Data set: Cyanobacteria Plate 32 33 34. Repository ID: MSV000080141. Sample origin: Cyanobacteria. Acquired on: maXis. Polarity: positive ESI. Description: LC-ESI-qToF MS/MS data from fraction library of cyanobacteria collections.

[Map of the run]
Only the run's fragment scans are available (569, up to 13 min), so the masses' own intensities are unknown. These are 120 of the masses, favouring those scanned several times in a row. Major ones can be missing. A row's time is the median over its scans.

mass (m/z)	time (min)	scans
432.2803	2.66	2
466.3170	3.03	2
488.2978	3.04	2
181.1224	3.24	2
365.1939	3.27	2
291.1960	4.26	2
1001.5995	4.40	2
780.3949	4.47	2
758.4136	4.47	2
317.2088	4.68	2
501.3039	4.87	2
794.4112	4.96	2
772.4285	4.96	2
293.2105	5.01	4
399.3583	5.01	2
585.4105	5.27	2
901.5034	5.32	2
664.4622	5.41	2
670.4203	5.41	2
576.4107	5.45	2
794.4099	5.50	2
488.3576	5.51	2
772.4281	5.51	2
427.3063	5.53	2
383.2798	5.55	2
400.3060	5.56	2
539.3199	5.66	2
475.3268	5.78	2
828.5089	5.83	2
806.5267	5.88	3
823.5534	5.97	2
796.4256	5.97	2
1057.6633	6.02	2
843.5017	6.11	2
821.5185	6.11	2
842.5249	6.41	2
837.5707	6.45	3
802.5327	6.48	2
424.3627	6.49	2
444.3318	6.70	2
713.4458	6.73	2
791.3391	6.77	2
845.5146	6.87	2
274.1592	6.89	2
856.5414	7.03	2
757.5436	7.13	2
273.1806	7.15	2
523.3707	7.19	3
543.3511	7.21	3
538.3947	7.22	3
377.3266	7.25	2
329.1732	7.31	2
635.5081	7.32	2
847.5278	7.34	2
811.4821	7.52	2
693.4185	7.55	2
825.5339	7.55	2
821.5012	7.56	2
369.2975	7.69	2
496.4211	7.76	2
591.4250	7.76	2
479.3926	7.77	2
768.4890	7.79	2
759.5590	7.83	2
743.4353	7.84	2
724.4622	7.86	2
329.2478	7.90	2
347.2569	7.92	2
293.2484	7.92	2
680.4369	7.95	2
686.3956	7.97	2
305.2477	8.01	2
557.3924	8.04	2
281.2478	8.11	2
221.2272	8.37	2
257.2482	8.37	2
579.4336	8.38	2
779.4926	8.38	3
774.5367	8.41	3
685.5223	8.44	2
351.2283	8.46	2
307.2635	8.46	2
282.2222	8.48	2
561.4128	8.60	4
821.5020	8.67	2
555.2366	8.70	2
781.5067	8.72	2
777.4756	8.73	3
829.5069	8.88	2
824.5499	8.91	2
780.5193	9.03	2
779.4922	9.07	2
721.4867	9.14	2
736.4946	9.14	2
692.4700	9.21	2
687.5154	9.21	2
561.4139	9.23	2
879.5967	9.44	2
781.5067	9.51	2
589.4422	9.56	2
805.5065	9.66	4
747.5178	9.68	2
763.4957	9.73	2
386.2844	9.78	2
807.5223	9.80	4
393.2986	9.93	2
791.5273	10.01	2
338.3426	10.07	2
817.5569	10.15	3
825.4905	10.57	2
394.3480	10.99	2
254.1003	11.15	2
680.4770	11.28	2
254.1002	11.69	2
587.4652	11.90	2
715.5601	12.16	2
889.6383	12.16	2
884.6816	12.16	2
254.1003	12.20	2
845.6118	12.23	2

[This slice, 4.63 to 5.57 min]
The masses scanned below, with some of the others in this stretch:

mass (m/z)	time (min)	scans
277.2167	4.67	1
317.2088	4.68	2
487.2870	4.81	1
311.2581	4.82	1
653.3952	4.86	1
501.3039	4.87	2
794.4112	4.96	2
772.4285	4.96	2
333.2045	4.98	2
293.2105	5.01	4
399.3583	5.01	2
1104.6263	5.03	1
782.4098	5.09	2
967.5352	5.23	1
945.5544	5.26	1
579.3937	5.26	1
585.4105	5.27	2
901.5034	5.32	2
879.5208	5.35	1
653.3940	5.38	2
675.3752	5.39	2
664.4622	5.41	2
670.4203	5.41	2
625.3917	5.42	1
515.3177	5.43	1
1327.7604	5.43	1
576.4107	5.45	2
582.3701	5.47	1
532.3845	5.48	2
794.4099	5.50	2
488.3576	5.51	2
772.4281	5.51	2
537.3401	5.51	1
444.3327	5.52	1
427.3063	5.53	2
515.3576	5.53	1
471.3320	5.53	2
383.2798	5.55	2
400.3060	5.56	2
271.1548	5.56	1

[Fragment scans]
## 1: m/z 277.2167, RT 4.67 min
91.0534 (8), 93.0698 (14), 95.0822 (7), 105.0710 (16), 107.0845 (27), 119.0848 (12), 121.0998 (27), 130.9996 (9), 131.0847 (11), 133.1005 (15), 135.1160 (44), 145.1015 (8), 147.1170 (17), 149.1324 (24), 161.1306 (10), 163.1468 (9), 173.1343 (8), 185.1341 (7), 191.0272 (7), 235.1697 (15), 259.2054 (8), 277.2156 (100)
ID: Ion formula C18H29O2+; adduct and structure open.
Annotated peaks: 277.2156 precursor; 259.2054 C18H27O+ loss of H2O; 235.1697 C15H23O2+ loss of C3H6; 149.1324 C11H17+; 147.1170 C11H15+; 145.1015 C11H13+; 135.1160 C10H15+; 133.1005 C10H13+; 131.0847 C10H11+; 119.0848 C9H11+; 107.0845 C8H11+; 93.0698 C7H9+; 91.0534 C7H7+

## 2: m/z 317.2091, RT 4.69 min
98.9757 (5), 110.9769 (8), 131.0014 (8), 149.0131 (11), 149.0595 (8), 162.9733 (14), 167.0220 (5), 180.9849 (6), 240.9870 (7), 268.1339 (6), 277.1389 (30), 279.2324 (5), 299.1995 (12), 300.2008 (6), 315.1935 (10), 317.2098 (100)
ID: Best ion formula, uncertain: C18H30NaO3+.

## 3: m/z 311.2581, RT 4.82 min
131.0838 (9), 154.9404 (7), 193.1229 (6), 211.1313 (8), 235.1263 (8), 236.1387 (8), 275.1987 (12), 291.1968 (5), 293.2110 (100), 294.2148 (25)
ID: Ion formula C19H35O3+; adduct and structure open. This scan alone may not settle the call. Some main peaks are unassigned, so the spectrum may be mixed.

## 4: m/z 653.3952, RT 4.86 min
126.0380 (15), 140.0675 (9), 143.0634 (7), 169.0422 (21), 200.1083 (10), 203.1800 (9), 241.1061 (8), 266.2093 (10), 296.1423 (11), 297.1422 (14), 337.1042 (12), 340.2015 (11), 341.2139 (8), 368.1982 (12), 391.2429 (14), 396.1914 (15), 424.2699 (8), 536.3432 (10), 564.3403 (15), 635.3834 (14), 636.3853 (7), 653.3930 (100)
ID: Mass differences fit H2O to 635.3834.

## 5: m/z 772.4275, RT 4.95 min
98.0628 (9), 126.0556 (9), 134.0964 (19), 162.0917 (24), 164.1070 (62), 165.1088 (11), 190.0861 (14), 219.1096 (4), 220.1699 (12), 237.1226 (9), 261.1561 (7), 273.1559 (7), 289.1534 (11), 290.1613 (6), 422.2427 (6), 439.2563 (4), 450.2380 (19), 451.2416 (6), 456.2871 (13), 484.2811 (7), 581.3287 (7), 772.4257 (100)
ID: Ion C43H58N5O8+, likely [M+H]+ of C43H57N5O8; structure open. Class: Peptidomimetics.
Annotated peaks: 772.4257 precursor; 450.2380 C26H32N3O4+; 422.2427 C25H32N3O3+; 289.1534 C16H21N2O3+; 273.1559 C11H21N4O4+; 261.1561 C10H21N4O4+; 237.1226 C12H17N2O3+; 220.1699 C14H22NO+; 219.1096 C7H15N4O4+; 190.0861 C11H12NO2+; 164.1070 C10H14NO+; 162.0917 C10H12NO+; 134.0964 C9H12N+; 126.0556 C6H8NO2+

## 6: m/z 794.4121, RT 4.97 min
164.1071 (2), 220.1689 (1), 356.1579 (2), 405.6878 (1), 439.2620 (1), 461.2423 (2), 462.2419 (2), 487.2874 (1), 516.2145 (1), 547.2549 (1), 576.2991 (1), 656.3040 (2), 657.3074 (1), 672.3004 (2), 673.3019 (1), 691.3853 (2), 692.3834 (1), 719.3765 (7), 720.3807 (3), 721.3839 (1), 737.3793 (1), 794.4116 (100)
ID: Appears at about the same time as scan 5, and the two masses fit one molecule, C43H57N5O8, as [M+H]+ there and [M+Na]+ here. So this ion is probably C43H57N5NaO8+.
Annotated peaks: 794.4116 precursor; 737.3793 C42H54N2NaO8+ loss of CH3N3; 719.3765 C41H52N4NaO6+ loss of C2H5NO2; 220.1689 C14H22NO+; 164.1071 C10H14NO+

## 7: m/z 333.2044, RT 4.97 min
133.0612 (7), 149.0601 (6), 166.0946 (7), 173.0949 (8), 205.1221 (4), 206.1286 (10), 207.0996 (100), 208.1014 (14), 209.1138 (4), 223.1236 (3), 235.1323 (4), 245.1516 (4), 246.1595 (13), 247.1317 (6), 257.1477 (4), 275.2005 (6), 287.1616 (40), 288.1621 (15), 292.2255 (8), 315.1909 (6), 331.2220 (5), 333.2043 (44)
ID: Ion C18H30NaO4+, likely [M+Na]+ of C18H30O4; structure open.
Annotated peaks: 333.2043 precursor; 315.1909 C18H28NaO3+ loss of H2O; 287.1616 C16H24NaO3+ loss of C2H6O; 275.2005 C18H27O2+; 207.0996 C10H16NaO3+; 205.1221 C13H17O2+; 173.0949 C12H13O+; 149.0601 C9H9O2+

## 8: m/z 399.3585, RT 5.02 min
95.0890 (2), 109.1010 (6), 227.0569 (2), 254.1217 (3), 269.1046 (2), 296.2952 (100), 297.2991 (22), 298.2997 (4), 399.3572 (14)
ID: Likely pendecamaine, CCCCCCCCCCCCCCCC(=O)NCCC[N+](C)(C)CC(=O)[O-] or a close isomer (C23H46N2O3, [M+H]+). Class: Carboxylic acids and derivatives.
Annotated peaks: 399.3572 precursor; 296.2952 C19H38NO+; 109.1010 C8H13+

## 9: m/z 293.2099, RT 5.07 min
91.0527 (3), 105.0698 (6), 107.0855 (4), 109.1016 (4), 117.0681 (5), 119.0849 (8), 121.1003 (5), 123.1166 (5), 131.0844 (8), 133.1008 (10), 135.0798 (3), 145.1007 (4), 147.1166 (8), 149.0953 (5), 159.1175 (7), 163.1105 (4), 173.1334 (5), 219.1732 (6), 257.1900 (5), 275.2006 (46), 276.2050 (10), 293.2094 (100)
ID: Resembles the [M+H-H2O]+ spectrum of FA 18:3 (m/z 261.2213); the precursor differs by +O2. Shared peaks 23, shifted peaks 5. That gives C18H29O3+. The link is tentative.
Annotated peaks: 293.2094 precursor; 275.2006 C18H27O2+ loss of H2O; 173.1334 C13H17+; 163.1105 C11H15O+; 159.1175 C12H15+; 149.0953 C10H13O+; 147.1166 C11H15+; 145.1007 C11H13+; 135.0798 C9H11O+; 133.1008 C10H13+; 131.0844 C10H11+; 123.1166 C9H15+; 121.1003 C9H13+; 119.0849 C9H11+; 109.1016 C8H13+; 107.0855 C8H11+; 105.0698 C8H9+

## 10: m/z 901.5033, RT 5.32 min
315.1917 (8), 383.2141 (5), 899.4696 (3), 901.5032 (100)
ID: Ion C47H70N6NaO10+, likely [M+Na]+ of C47H70N6O10; structure open. Class: Peptidomimetics. Another ion of the same compound would help confirm this.

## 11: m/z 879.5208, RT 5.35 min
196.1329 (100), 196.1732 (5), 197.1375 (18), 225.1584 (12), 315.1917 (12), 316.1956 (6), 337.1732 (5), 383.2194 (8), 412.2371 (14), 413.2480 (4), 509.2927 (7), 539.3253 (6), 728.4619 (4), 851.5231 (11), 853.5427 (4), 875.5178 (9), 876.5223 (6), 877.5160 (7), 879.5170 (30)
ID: Appears at about the same time as scan 10, and the two masses fit one molecule, C47H70N6O10, as [M+Na]+ there and [M+H]+ here. The ion is then C47H71N6O10+.
Annotated peaks: 879.5170 precursor; 851.5231 C46H71N6O9+ loss of CO; 412.2371 C27H30N3O+; 196.1329 C11H18NO2+
Possible structures for C47H70N6O10 [M+H]+ (probability): dolastatin 16, CC1OC(=O)C(C)C(C(C)C)NC(=O)C2CCCN2C(=O)C(C(C)Cc2ccccc2)NC(=O)C2CCCN2C(=O)C(C(C)C)N(C)C(=O)C(C(C)C)OC(=O)C2CCCN2C1=O 0.50; other 0.50

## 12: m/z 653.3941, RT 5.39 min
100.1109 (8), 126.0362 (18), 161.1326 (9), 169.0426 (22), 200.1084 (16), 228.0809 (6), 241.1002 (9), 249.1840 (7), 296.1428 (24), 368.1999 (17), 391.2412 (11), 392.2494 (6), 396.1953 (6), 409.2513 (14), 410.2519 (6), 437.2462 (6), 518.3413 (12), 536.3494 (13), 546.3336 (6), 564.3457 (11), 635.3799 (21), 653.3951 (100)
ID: Mass differences fit H2O to 635.3799. By mass alone: 161.1326 C12H17+.

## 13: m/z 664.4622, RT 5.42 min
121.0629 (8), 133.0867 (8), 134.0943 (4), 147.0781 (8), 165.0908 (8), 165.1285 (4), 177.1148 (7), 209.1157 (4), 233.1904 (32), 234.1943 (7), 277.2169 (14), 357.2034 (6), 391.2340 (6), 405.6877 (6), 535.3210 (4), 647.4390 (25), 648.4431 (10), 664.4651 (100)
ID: Ion formula C34H66NO11+; adduct and structure open.
Annotated peaks: 664.4651 precursor; 647.4390 C34H63O11+ loss of NH3; 391.2340 C19H35O8+; 357.2034 C22H29O4+; 277.2169 C18H29O2+; 233.1904 C16H25O+; 209.1157 C12H17O3+; 177.1148 C11H15NO+•; 165.0908 C10H13O2+; 133.0867 C6H13O3+

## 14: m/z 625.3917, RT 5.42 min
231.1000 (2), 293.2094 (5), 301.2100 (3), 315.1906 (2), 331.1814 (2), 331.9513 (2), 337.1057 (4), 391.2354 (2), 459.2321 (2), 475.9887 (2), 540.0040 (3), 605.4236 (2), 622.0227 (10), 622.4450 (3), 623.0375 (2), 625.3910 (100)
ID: Best ion formula, uncertain: C34H57O10+. This spectrum alone may not be enough to confirm it.

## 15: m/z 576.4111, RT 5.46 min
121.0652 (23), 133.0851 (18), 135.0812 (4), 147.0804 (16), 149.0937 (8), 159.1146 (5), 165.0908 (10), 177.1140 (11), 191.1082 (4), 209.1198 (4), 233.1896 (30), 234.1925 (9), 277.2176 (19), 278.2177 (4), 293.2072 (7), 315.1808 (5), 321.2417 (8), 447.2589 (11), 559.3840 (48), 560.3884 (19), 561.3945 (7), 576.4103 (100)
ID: Ion formula C30H58NO9+; adduct and structure open. Class: Benzene and substituted derivatives.
Annotated peaks: 576.4103 precursor; 559.3840 C30H55O9+ loss of NH3; 447.2589 C22H39O9+; 315.1808 C16H27O6+; 277.2176 C18H29O2+; 233.1896 C16H25O+; 177.1140 C11H15NO+•; 165.0908 C10H13O2+; 147.0804 C10H11O+; 135.0812 C9H11O+; 133.0851 C6H13O3+; 121.0652 C8H9O+

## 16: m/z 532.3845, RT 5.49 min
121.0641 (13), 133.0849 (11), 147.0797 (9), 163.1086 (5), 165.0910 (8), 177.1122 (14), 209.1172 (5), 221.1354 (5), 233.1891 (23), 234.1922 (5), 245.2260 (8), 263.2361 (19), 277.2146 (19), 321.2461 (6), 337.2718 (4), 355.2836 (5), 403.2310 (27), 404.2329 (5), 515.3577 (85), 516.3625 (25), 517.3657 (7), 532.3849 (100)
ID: Likely CC(C)(C)CC(C)(C)c1ccc(OCCOCCOCCOCCOCCOCCOCCO)cc1 (C28H50O8, [M+NH4]+). Class: Benzene and substituted derivatives.
Annotated peaks: 532.3849 precursor; 515.3577 C28H51O8+ loss of NH3; 403.2310 C20H35O8+ (*c1ccc(OCCOCCOCCOCCOCCOCCOCCO)cc1); 355.2836 C21H39O4+; 337.2718 C21H37O3+; 277.2146 C18H29O2+ (*CCOCCOc1ccc(C(C)(C)CC(C)(C)C)cc1); 263.2361 C18H31O+; 245.2260 C18H29+; 233.1891 C16H25O+ (*CCOc1ccc(C(C)(C)CC(C)(C)C)cc1); 209.1172 C12H17O3+; 165.0910 C10H13O2+; 147.0797 C10H11O+; 121.0641 C8H9O+
Possible structures for C28H50O8 [M+NH4]+ (probability): CC(C)(C)CC(C)(C)c1ccc(OCCOCCOCCOCCOCCOCCOCCO)cc1 0.74; CCCCCC(C)(C)c1ccc(OCCOCCOCCOCCOCCOCCOCCO)cc1 0.04; other 0.22

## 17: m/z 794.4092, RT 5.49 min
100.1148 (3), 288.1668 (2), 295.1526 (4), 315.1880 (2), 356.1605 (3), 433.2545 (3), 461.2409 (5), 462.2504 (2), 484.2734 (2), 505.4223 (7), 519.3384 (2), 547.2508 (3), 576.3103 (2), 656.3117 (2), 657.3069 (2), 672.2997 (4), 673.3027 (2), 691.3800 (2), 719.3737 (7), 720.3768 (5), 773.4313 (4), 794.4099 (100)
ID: Ion C43H57N5NaO8+, likely [M+Na]+ of C43H57N5O8; structure open. Class: Peptidomimetics. Another ion of the same compound would help confirm this.
Annotated peaks: 794.4099 precursor; 719.3737 C41H52N4NaO6+ loss of C2H5NO2; 657.3069 C40H41N4O5+

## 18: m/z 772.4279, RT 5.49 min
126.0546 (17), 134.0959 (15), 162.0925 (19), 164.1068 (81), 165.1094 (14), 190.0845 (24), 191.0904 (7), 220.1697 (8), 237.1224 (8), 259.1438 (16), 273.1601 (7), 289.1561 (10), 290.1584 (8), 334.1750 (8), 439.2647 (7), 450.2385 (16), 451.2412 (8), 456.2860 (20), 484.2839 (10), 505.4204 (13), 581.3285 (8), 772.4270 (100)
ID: Comes out with scan 17, and the two masses fit one molecule, C43H57N5O8, as [M+Na]+ there and [M+H]+ here. That would make the ion C43H58N5O8+.
Annotated peaks: 772.4270 precursor; 484.2839 C32H38NO3+; 456.2860 C26H38N3O4+; 451.2412 C23H35N2O7+; 450.2385 C26H32N3O4+; 439.2647 C31H35O2+; 334.1750 C17H24N3O4+; 289.1561 C16H21N2O3+; 273.1601 C16H21N2O2+; 259.1438 C15H19N2O2+; 237.1224 C12H17N2O3+; 220.1697 C14H22NO+; 164.1068 C10H14NO+; 134.0959 C9H12N+; 126.0546 C6H8NO2+

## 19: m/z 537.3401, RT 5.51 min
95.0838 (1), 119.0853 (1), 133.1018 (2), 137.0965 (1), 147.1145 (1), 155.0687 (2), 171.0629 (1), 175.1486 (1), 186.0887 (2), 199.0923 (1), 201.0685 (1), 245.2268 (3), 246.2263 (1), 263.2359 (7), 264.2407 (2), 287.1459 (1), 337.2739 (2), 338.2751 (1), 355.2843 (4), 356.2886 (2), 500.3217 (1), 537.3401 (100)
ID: Appears at about the same time as scan 16, and together they fit one molecule, C28H50O8, as [M+NH4]+ there and [M+Na]+ here. [M+Na]+ of C28H50O8; best candidate, uncertain: CC(C)(C)CC(C)(C)c1ccc(OCCOCCOCCOCCOCCOCCOCCO)cc1. This scan alone may not settle the call.
Annotated peaks: 537.3401 precursor; 355.2843 C21H39O4+; 337.2739 C21H37O3+; 287.1459 C12H24NaO6+; 245.2268 C18H29+; 175.1486 C13H19+; 171.0629 C6H12NaO4+; 155.0687 C6H12NaO3+; 137.0965 C9H13O+; 133.1018 C10H13+; 119.0853 C9H11+
Possible structures for C28H50O8 [M+Na]+ (probability): CC(C)(C)CC(C)(C)c1ccc(OCCOCCOCCOCCOCCOCCOCCO)cc1 0.59; other 0.41

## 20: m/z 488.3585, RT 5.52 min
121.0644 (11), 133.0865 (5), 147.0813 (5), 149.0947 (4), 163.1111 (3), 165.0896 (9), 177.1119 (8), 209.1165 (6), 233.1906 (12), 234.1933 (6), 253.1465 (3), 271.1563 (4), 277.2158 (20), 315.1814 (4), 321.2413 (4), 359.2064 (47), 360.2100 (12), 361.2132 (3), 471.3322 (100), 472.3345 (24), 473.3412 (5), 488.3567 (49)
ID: Likely CC(C)(C)CC(C)(C)c1ccc(OCCOCCOCCOCCOCCOCCO)cc1 (C26H46O7, [M+NH4]+). Class: Benzene and substituted derivatives.
Annotated peaks: 488.3567 precursor; 471.3322 C26H47O7+ loss of NH3; 359.2064 C18H31O7+ (*c1ccc(OCCOCCOCCOCCOCCOCCO)cc1); 233.1906 C16H25O+ (*CCOc1ccc(C(C)(C)CC(C)(C)C)cc1); 209.1165 C12H17O3+; 147.0813 C10H11O+; 121.0644 C8H9O+
Possible structures for C26H46O7 [M+NH4]+ (probability): CC(C)(C)CC(C)(C)c1ccc(OCCOCCOCCOCCOCCOCCO)cc1 0.75; other 0.25

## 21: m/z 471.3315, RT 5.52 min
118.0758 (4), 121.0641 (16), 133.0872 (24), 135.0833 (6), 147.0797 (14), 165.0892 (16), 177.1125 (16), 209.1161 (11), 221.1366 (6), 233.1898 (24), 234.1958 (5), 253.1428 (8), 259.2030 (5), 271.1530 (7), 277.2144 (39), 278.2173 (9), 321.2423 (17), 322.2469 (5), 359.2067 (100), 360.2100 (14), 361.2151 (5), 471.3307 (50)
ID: Appears at about the same time as scan 20, and the two masses fit one molecule, C26H46O7, as [M+NH4]+ there and [M+H]+ here. [M+H]+ of C26H46O7; best candidate, uncertain: CC(C)(C)CC(C)(C)c1ccc(OCCOCCOCCOCCOCCOCCO)cc1. Class: Benzene and substituted derivatives.
Annotated peaks: 471.3307 precursor; 359.2067 C18H31O7+; 321.2423 C20H33O3+; 277.2144 C18H29O2+; 271.1530 C14H23O5+; 253.1428 C14H21O4+; 233.1898 C16H25O+; 209.1161 C12H17O3+; 147.0797 C10H11O+; 121.0641 C8H9O+
Possible structures for C26H46O7 [M+H]+ (probability): CC(C)(C)CC(C)(C)c1ccc(OCCOCCOCCOCCOCCOCCO)cc1 0.60; other 0.40

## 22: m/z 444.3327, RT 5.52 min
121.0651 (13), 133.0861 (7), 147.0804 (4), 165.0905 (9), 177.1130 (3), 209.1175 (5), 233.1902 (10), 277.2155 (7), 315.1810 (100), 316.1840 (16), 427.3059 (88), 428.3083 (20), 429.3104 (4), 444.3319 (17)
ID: Likely CC(C)(C)CC(C)(C)c1ccc(OCCOCCOCCOCCOCCO)cc1 (C24H42O6, [M+NH4]+). Class: Benzene and substituted derivatives.
Annotated peaks: 444.3319 precursor; 427.3059 C24H43O6+ loss of NH3; 315.1810 C16H27O6+ (*c1ccc(OCCOCCOCCOCCOCCO)cc1); 233.1902 C16H25O+ (*CCOc1ccc(C(C)(C)CC(C)(C)C)cc1); 209.1175 C12H17O3+; 165.0905 C10H13O2+; 121.0651 C8H9O+
Possible structures for C24H42O6 [M+NH4]+ (probability): CC(C)(C)CC(C)(C)c1ccc(OCCOCCOCCOCCOCCO)cc1 0.75; CCCCCC(C)(C)c1ccc(OCCOCCOCCOCCOCCO)cc1 0.05; other 0.20

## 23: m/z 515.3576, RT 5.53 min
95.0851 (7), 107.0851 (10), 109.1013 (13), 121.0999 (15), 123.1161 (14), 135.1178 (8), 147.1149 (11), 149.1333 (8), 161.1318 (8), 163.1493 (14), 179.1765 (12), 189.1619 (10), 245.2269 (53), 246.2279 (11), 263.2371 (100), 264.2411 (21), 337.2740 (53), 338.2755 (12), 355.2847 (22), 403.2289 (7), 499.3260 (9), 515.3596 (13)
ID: Comes out with scan 16, and the two masses fit one molecule, C28H50O8, as [M+NH4]+ there and [M+H]+ here. [M+H]+ of C28H50O8; best candidate, uncertain: CC(C)(C)CC(C)(C)c1ccc(OCCOCCOCCOCCOCCOCCOCCO)cc1. This scan alone may not settle the call.
Annotated peaks: 515.3596 precursor; 499.3260 C27H47O8+ loss of CH4; 355.2847 C21H39O4+; 337.2740 C21H37O3+; 263.2371 C18H31O+; 245.2269 C18H29+; 161.1318 C12H17+; 149.1333 C11H17+; 135.1178 C10H15+; 123.1161 C9H15+; 109.1013 C8H13+; 107.0851 C8H11+; 95.0851 C7H11+
Possible structures for C28H50O8 [M+H]+ (probability): CC(C)(C)CC(C)(C)c1ccc(OCCOCCOCCOCCOCCOCCOCCO)cc1 0.55; other 0.45

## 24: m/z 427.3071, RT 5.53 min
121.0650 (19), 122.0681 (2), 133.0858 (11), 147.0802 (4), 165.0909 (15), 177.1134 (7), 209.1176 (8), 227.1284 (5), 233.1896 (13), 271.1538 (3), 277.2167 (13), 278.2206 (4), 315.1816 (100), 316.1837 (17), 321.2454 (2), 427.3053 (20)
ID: Comes out with scan 22, and together they fit one molecule, C24H42O6, as [M+NH4]+ there and [M+H]+ here. Likely CC(C)(C)CC(C)(C)c1ccc(OCCOCCOCCOCCOCCO)cc1 (C24H42O6, [M+H]+). Class: Benzene and substituted derivatives.
Annotated peaks: 427.3053 precursor; 315.1816 C16H27O6+ (*c1ccc(OCCOCCOCCOCCOCCO)cc1); 277.2167 C18H29O2+ (*CCOCCOc1ccc(C(C)(C)CC(C)(C)C)cc1); 233.1896 C16H25O+ (*CCOc1ccc(C(C)(C)CC(C)(C)C)cc1); 227.1284 C12H19O4+; 209.1176 C12H17O3+; 165.0909 C10H13O2+; 147.0802 C10H11O+; 121.0650 C8H9O+
Possible structures for C24H42O6 [M+H]+ (probability): CC(C)(C)CC(C)(C)c1ccc(OCCOCCOCCOCCOCCO)cc1 0.73; other 0.27

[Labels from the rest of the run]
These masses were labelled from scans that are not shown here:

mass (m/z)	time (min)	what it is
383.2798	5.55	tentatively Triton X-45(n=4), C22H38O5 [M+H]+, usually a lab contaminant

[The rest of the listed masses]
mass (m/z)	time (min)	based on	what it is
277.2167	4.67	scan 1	C18H29O2+
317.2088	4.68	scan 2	tentatively C18H30NaO3+
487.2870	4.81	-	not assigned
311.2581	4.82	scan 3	probably C19H35O3+ (the spectrum may be mixed)
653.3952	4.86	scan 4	not assigned
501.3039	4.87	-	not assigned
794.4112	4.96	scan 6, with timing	probably [M+Na]+ of the molecule that gives 772.4285 (C43H57N5O8)
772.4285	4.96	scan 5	probably C43H57N5O8 [M+H]+
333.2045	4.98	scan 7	probably C18H30O4 [M+Na]+
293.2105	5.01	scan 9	C18H29O3+
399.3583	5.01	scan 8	likely pendecamaine or an isomer, C23H46N2O3 [M+H]+, usually a lab contaminant
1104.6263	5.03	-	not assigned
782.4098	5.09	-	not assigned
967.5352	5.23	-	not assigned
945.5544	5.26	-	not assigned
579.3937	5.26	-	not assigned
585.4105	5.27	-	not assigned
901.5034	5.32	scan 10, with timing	probably [M+Na]+ of the molecule that gives 879.5208 (C47H70N6O10)
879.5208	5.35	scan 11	probably C47H70N6O10 [M+H]+
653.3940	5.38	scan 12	not assigned
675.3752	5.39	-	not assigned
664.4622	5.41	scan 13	C34H66NO11+
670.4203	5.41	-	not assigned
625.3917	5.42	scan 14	tentatively C34H57O10+
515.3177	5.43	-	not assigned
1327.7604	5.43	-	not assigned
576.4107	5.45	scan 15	C30H58NO9+, in a PEG-type series, so probably a contaminant
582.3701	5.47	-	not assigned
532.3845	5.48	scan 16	likely CC(C)(C)CC(C)(C)c1ccc(OCCOCCOCCOCCOCCOCCOCCO)cc1, C28H50O8 [M+NH4]+, usually a lab contaminant
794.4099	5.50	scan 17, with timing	probably [M+Na]+ of the molecule that gives 772.4281 (C43H57N5O8)
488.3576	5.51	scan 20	likely CC(C)(C)CC(C)(C)c1ccc(OCCOCCOCCOCCOCCOCCO)cc1, C26H46O7 [M+NH4]+, usually a lab contaminant
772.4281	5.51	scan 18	probably C43H57N5O8 [M+H]+
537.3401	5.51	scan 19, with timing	probably [M+Na]+ of the molecule that gives 532.3845 (C28H50O8), usually a lab contaminant
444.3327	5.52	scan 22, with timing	probably [M+NH4]+ of the molecule that gives 427.3063 (likely CC(C)(C)CC(C)(C)c1ccc(OCCOCCOCCOCCOCCO)cc1), usually a lab contaminant
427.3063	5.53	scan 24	likely CC(C)(C)CC(C)(C)c1ccc(OCCOCCOCCOCCOCCO)cc1, C24H42O6 [M+H]+, usually a lab contaminant
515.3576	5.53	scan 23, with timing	probably [M+H]+ of the molecule that gives 532.3845 (C28H50O8), usually a lab contaminant
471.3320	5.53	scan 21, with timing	probably [M+H]+ of the molecule that gives 488.3576 (C26H46O7), usually a lab contaminant
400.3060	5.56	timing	probably [M+NH4]+ of the molecule that gives 383.2798 (tentatively Triton X-45(n=4)), usually a lab contaminant
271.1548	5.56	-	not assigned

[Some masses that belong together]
- At 4.96 min, 2 masses probably come from one molecule, C43H57N5O8: 772.4285 [M+H]+ and 794.4112 [M+Na]+.
- At 5.35 min, 2 masses probably come from one molecule, C47H70N6O10: 879.5208 [M+H]+ and 901.5034 [M+Na]+.
- At 5.48 min, 3 masses probably come from one molecule, likely CC(C)(C)CC(C)(C)c1ccc(OCCOCCOCCOCCOCCOCCOCCO)cc1 (C28H50O8), usually a lab contaminant: 532.3845 [M+NH4]+, 515.3576 [M+H]+ and 537.3401 [M+Na]+.
- At 5.51 min, 2 masses probably come from one molecule, likely CC(C)(C)CC(C)(C)c1ccc(OCCOCCOCCOCCOCCOCCO)cc1 (C26H46O7), usually a lab contaminant: 488.3576 [M+NH4]+ and 471.3320 [M+H]+.
- At 5.51 min, 2 masses probably come from one molecule, C43H57N5O8: 772.4281 [M+H]+ and 794.4099 [M+Na]+.
- At 5.53 min, 2 masses probably come from one molecule, likely CC(C)(C)CC(C)(C)c1ccc(OCCOCCOCCOCCOCCO)cc1 (C24H42O6), usually a lab contaminant: 427.3063 [M+H]+ and 444.3327 [M+NH4]+.
- At 5.55 min, 2 masses probably come from one molecule, tentatively Triton X-45(n=4) (C22H38O5), usually a lab contaminant: 383.2798 [M+H]+ and 400.3060 [M+NH4]+.